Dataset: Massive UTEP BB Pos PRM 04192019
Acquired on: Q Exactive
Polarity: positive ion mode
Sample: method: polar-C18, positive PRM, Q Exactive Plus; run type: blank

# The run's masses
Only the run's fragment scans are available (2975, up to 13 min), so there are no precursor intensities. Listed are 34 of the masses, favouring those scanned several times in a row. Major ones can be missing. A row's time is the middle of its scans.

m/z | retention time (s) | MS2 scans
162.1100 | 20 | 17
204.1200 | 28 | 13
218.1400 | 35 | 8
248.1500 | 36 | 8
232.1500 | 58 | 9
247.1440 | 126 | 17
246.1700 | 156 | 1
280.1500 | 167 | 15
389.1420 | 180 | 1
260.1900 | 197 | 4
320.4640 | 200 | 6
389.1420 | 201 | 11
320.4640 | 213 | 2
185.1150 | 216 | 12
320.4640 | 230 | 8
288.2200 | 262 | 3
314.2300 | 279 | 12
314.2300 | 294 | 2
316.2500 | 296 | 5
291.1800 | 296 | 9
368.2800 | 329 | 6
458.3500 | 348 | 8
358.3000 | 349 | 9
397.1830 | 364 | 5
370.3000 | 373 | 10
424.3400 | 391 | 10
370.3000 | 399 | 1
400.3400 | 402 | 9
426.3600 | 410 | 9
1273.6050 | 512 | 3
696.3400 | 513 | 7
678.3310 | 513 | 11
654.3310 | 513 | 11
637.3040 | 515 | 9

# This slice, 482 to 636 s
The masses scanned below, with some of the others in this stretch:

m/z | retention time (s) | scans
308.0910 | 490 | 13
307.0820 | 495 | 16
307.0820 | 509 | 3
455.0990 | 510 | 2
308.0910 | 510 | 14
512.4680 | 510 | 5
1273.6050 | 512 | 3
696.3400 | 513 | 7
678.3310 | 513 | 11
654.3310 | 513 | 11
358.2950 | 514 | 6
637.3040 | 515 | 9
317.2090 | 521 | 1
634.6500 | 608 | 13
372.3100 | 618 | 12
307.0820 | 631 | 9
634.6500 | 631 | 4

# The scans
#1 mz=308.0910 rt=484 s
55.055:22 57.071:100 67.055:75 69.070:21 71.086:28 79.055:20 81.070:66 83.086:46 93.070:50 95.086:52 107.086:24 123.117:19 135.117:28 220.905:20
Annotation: Level 4: C18H14NO4+.
Peak assignments:
  55.055: C4H7+
  67.055: C5H7+
  79.055: C6H7+

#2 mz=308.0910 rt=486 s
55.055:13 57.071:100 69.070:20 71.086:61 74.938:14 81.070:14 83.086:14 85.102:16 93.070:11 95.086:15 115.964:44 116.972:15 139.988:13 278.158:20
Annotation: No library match. No confident formula. Fragments with one fitting formula: 95.086 C7H11+, 93.070 C7H9+, 85.102 C6H13+, 83.086 C6H11+, 81.070 C6H9+, 71.086 C5H11+, 69.070 C5H9+, 57.071 C4H9+, 55.055 C4H7+.

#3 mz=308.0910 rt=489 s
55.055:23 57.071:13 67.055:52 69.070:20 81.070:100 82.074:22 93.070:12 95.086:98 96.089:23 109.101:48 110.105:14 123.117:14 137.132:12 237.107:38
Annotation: The ion is best explained as C18H14NO4+.
Peak assignments:
  55.055: C4H7+
  67.055: C5H7+

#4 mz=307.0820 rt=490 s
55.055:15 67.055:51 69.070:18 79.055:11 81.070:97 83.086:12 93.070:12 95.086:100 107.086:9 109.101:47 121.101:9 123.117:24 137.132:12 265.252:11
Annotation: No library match. Candidate ion formulas, none certain: C15H15O7+ 0.62. Under C15H15O7+: assigned ions: 107.086 C8H11+, 95.086 C7H11+, 93.070 C7H9+, 81.070 C6H9+, 79.055 C6H7+, 69.070 C5H9+, 67.055 C5H7+, 55.055 C4H7+.

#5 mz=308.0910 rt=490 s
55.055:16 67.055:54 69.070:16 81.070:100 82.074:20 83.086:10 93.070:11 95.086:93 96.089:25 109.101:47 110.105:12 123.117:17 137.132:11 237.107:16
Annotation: Precursor ion composition C18H14NO4+; no structure assigned.
Peak assignments:
  55.055: C4H7+
  67.055: C5H7+

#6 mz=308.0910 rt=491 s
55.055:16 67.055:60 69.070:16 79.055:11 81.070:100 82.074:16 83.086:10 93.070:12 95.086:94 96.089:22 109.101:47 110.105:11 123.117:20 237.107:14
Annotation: The ion is best explained as C18H14NO4+.
Peak assignments:
  55.055: C4H7+
  67.055: C5H7+
  79.055: C6H7+

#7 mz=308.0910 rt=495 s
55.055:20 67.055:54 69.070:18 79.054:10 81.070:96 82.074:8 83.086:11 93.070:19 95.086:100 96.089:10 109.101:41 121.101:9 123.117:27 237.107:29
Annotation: Level 4: C18H14NO4+.
Peak assignments:
  55.055: C4H7+
  67.055: C5H7+
  79.054: C6H7+

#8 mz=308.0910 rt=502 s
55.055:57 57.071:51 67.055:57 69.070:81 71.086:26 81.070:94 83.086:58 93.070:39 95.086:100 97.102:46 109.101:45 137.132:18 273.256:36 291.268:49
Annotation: The ion is best explained as C18H14NO4+.
Peak assignments:
  55.055: C4H7+
  67.055: C5H7+

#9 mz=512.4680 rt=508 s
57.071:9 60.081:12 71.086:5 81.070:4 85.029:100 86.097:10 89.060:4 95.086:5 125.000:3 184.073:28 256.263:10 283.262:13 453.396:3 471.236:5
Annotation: CAR 24:0, C31H61NO4, [M+H]+; acylcarnitine by its class-specific fragments.
Peak assignments:
  57.071: C4H9+
  60.081: C3H10N+
  71.086: C5H11+
  81.070: C6H9+
  85.029: C4H5O2+
  86.097: C5H12N+
  95.086: C7H11+
  256.263: C16H34NO+
  283.262: C18H35O2+

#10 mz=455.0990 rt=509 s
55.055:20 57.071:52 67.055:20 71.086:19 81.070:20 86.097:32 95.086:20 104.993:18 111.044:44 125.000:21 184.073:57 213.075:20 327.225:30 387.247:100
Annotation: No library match. No confident formula. Fragments with one fitting formula: 95.086 C7H11+, 86.097 C5H12N+, 81.070 C6H9+, 71.086 C5H11+, 67.055 C5H7+, 57.071 C4H9+, 55.055 C4H7+.

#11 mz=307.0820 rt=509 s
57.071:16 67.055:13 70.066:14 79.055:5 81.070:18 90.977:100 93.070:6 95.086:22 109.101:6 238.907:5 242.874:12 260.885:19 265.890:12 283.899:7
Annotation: Best ion formula, uncertain: C16H11N4O3+. This spectrum alone may not be enough to confirm it.

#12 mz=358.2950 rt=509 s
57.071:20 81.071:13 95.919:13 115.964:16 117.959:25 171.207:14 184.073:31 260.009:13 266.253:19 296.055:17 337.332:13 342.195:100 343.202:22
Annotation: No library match. No confident formula. Fragments with one fitting formula: 81.071 C6H9+, 57.071 C4H9+.

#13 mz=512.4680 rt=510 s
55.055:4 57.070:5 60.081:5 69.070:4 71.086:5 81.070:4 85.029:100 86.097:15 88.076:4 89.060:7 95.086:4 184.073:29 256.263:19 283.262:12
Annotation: Ion formula C31H62NO4+; adduct and structure open. (p = 0.99). Likely class: Fatty Acyls.
Peak assignments:
  57.070: C4H9+
  60.081: C3H10N+
  71.086: C5H11+
  85.029: C4H5O2+
  86.097: C5H12N+
  95.086: C7H11+
  256.263: C16H34NO+
  283.262: C18H35O2+

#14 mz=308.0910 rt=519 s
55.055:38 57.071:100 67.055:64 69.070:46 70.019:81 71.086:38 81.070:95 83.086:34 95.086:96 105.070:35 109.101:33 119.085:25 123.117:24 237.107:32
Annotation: Level 4: C18H14NO4+.
Peak assignments:
  55.055: C4H7+
  67.055: C5H7+
  105.070: C8H9+

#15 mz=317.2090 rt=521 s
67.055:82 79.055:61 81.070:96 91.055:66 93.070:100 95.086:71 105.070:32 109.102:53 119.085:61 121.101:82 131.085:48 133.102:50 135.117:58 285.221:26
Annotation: Best ion formula, uncertain: C20H29O3+. (p = 0.87).
Peak assignments:
  67.055: C5H7+
  79.055: C6H7+
  81.070: C6H9+
  91.055: C7H7+
  93.070: C7H9+
  95.086: C7H11+
  105.070: C8H9+
  109.102: C8H13+
  119.085: C9H11+
  121.101: C9H13+
  131.085: C10H11+
  133.102: C10H13+
  135.117: C10H15+

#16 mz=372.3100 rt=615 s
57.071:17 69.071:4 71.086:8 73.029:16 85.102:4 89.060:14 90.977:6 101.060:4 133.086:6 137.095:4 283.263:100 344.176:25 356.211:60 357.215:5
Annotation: Best ion formula, uncertain: C21H42NO4+. This spectrum alone may not be enough to confirm it. (p = 0.65).
Peak assignments:
  57.071: C4H9+
  69.071: C5H9+
  71.086: C5H11+
  73.029: C3H5O2+
  85.102: C6H13+
  101.060: C5H9O2+
  283.263: C18H35O2+ (loss of C3H7NO2)

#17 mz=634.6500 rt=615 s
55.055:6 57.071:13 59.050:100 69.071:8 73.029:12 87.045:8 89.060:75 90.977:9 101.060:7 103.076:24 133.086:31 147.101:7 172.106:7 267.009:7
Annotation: Best ion formula, uncertain: C42H84NO2+. This scan alone may not settle the call. (p = 0.68).
Peak assignments:
  55.055: C4H7+
  57.071: C4H9+
  59.050: C3H7O+
  69.071: C5H9+
  73.029: C3H5O2+
  87.045: C4H7O2+
  101.060: C5H9O2+
  103.076: C5H11O2+

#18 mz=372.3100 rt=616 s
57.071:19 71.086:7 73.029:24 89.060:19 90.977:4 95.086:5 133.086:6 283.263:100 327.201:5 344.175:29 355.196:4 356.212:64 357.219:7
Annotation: Best ion formula, uncertain: C21H42NO4+. This spectrum alone may not be enough to confirm it. (p = 0.69).
Peak assignments:
  57.071: C4H9+
  71.086: C5H11+
  73.029: C3H5O2+
  95.086: C7H11+
  283.263: C18H35O2+ (loss of C3H7NO2)

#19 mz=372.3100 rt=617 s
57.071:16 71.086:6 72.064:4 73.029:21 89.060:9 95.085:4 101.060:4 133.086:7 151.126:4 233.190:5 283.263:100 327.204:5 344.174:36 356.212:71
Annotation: Best ion formula, uncertain: C21H42NO4+. This spectrum alone may not be enough to confirm it. (p = 0.63).
Peak assignments:
  57.071: C4H9+
  71.086: C5H11+
  73.029: C3H5O2+
  95.085: C7H11+
  101.060: C5H9O2+
  283.263: C18H35O2+ (loss of C3H7NO2)

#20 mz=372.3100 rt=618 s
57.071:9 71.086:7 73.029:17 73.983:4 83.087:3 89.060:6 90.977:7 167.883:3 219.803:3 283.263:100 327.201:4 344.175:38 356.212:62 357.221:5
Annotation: Best ion formula, uncertain: C21H42NO4+. This scan alone may not settle the call. (p = 0.83).
Peak assignments:
  57.071: C4H9+
  71.086: C5H11+
  73.029: C3H5O2+
  283.263: C18H35O2+ (loss of C3H7NO2)

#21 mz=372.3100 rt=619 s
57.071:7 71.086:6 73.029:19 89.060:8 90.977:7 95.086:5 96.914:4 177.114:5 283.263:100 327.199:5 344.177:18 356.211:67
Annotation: Best ion formula, uncertain: C21H42NO4+. This scan alone may not settle the call. (p = 0.82).
Peak assignments:
  57.071: C4H9+
  71.086: C5H11+
  73.029: C3H5O2+
  95.086: C7H11+
  283.263: C18H35O2+ (loss of C3H7NO2)

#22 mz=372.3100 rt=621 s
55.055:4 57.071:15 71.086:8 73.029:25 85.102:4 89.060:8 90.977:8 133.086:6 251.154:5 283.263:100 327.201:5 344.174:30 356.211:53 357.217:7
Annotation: Best ion formula, uncertain: C21H42NO4+. This scan alone may not settle the call. (p = 0.82).
Peak assignments:
  57.071: C4H9+
  71.086: C5H11+
  73.029: C3H5O2+
  85.102: C6H13+
  283.263: C18H35O2+ (loss of C3H7NO2)

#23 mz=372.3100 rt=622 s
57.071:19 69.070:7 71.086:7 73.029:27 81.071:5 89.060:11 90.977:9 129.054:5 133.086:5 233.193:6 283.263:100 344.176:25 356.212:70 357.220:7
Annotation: Best ion formula, uncertain: C21H42NO4+. This scan alone may not settle the call. (p = 0.83).
Peak assignments:
  57.071: C4H9+
  69.070: C5H9+
  71.086: C5H11+
  73.029: C3H5O2+
  81.071: C6H9+
  129.054: C6H9O3+
  283.263: C18H35O2+ (loss of C3H7NO2)

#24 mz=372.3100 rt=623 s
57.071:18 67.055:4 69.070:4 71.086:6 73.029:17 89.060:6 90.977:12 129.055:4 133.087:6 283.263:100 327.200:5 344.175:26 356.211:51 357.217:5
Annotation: Best ion formula, uncertain: C21H42NO4+. This scan alone may not settle the call. (p = 0.83).
Peak assignments:
  57.071: C4H9+
  69.070: C5H9+
  71.086: C5H11+
  73.029: C3H5O2+
  129.055: C6H9O3+
  283.263: C18H35O2+ (loss of C3H7NO2)

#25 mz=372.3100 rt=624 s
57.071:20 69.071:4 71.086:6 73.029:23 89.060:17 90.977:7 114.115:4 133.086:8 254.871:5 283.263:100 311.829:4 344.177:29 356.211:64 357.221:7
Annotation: Best ion formula, uncertain: C21H42NO4+. This scan alone may not settle the call. (p = 0.85).
Peak assignments:
  57.071: C4H9+
  69.071: C5H9+
  71.086: C5H11+
  73.029: C3H5O2+
  283.263: C18H35O2+ (loss of C3H7NO2)

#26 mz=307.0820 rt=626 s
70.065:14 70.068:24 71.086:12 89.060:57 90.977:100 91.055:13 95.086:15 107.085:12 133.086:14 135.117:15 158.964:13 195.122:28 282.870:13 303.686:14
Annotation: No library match. No confident formula. Fragments with one fitting formula: 135.117 C10H15+, 95.086 C7H11+, 91.055 C7H7+, 89.060 C4H9O2+, 71.086 C5H11+, 70.065 C4H8N+.

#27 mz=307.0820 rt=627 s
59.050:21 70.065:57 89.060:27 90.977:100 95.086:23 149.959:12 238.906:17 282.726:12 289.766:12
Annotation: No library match. No confident formula. Fragments with one fitting formula: 95.086 C7H11+, 89.060 C4H9O2+, 70.065 C4H8N+, 59.050 C3H7O+.

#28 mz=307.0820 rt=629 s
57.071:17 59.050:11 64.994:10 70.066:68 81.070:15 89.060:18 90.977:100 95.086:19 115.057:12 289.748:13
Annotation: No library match. No confident formula. Fragments with one fitting formula: 95.086 C7H11+, 89.060 C4H9O2+, 81.070 C6H9+, 70.066 C4H8N+, 59.050 C3H7O+, 57.071 C4H9+.

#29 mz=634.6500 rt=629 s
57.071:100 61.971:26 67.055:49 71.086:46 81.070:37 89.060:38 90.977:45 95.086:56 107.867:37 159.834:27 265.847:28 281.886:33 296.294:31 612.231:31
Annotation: Best ion formula, uncertain: C42H84NO2+. (p = 0.74).
Peak assignments:
  57.071: C4H9+
  67.055: C5H7+
  71.086: C5H11+
  81.070: C6H9+
  95.086: C7H11+
  296.294: C19H38NO+

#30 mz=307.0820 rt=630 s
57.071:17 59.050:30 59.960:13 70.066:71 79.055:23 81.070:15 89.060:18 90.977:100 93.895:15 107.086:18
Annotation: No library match. No confident formula. Fragments with one fitting formula: 107.086 C8H11+, 89.060 C4H9O2+, 81.070 C6H9+, 79.055 C6H7+, 70.066 C4H8N+, 59.050 C3H7O+, 57.071 C4H9+.

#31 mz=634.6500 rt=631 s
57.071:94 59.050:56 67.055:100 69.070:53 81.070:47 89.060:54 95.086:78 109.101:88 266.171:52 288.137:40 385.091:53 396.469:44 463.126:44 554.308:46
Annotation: Best ion formula, uncertain: C42H84NO2+. (p = 0.63).
Peak assignments:
  57.071: C4H9+
  59.050: C3H7O+
  67.055: C5H7+
  69.070: C5H9+
  81.070: C6H9+
  95.086: C7H11+
  109.101: C8H13+

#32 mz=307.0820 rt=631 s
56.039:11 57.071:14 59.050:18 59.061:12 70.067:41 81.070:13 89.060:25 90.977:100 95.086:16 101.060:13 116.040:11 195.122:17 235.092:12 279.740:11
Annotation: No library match. No confident formula. Fragments with one fitting formula: 95.086 C7H11+, 89.060 C4H9O2+, 81.070 C6H9+, 59.061 C2H7N2+, 59.050 C3H7O+, 57.071 C4H9+.

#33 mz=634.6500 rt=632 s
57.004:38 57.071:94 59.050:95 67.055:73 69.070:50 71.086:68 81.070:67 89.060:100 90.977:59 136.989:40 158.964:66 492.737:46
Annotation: Best ion formula, uncertain: C42H84NO2+. (p = 0.64).
Peak assignments:
  57.071: C4H9+
  59.050: C3H7O+
  67.055: C5H7+
  69.070: C5H9+
  71.086: C5H11+
  81.070: C6H9+

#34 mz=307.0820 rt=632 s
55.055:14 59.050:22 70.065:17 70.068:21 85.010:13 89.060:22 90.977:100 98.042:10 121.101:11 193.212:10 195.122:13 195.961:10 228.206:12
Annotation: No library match. No confident formula. Fragments with one fitting formula: 89.060 C4H9O2+, 70.065 C4H8N+, 59.050 C3H7O+, 55.055 C4H7+.

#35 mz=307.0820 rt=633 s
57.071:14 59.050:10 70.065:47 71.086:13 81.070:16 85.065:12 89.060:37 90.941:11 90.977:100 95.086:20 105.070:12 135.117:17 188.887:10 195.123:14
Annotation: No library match. No confident formula. Fragments with one fitting formula: 135.117 C10H15+, 95.086 C7H11+, 89.060 C4H9O2+, 81.070 C6H9+, 71.086 C5H11+, 70.065 C4H8N+, 59.050 C3H7O+, 57.071 C4H9+.

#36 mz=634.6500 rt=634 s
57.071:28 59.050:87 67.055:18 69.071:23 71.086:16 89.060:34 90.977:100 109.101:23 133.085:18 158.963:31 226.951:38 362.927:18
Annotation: Best ion formula, uncertain: C42H84NO2+. This scan alone may not settle the call. (p = 0.71).
Peak assignments:
  57.071: C4H9+
  59.050: C3H7O+
  67.055: C5H7+
  69.071: C5H9+
  71.086: C5H11+
  109.101: C8H13+

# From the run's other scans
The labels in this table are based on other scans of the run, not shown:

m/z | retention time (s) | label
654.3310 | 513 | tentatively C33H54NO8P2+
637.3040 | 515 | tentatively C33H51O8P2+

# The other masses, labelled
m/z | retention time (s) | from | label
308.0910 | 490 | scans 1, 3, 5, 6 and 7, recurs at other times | C18H14NO4+ (perhaps background, or a peak's tail)
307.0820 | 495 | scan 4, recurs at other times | unknown (perhaps background, or a peak's tail)
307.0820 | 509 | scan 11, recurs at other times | tentatively C16H11N4O3+ (perhaps background, or a peak's tail)
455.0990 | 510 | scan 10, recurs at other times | unknown (perhaps background, or a peak's tail)
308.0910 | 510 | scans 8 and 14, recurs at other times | C18H14NO4+ (perhaps background, or a peak's tail)
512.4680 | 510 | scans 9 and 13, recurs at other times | CAR 24:0, C31H61NO4 [M+H]+ (perhaps background, or a peak's tail)
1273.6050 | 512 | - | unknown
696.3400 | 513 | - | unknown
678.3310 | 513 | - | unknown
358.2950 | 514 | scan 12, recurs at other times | unknown (perhaps background, or a peak's tail)
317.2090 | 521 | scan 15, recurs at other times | tentatively C20H29O3+ (perhaps background, or a peak's tail)
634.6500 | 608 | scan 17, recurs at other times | tentatively C42H84NO2+ (perhaps background, or a peak's tail)
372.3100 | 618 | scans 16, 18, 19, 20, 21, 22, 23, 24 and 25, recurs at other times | tentatively C21H42NO4+ (perhaps background, or a peak's tail)
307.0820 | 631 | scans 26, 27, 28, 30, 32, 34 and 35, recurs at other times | unknown (perhaps background, or a peak's tail)
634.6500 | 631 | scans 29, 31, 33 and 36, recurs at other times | tentatively C42H84NO2+ (perhaps background, or a peak's tail)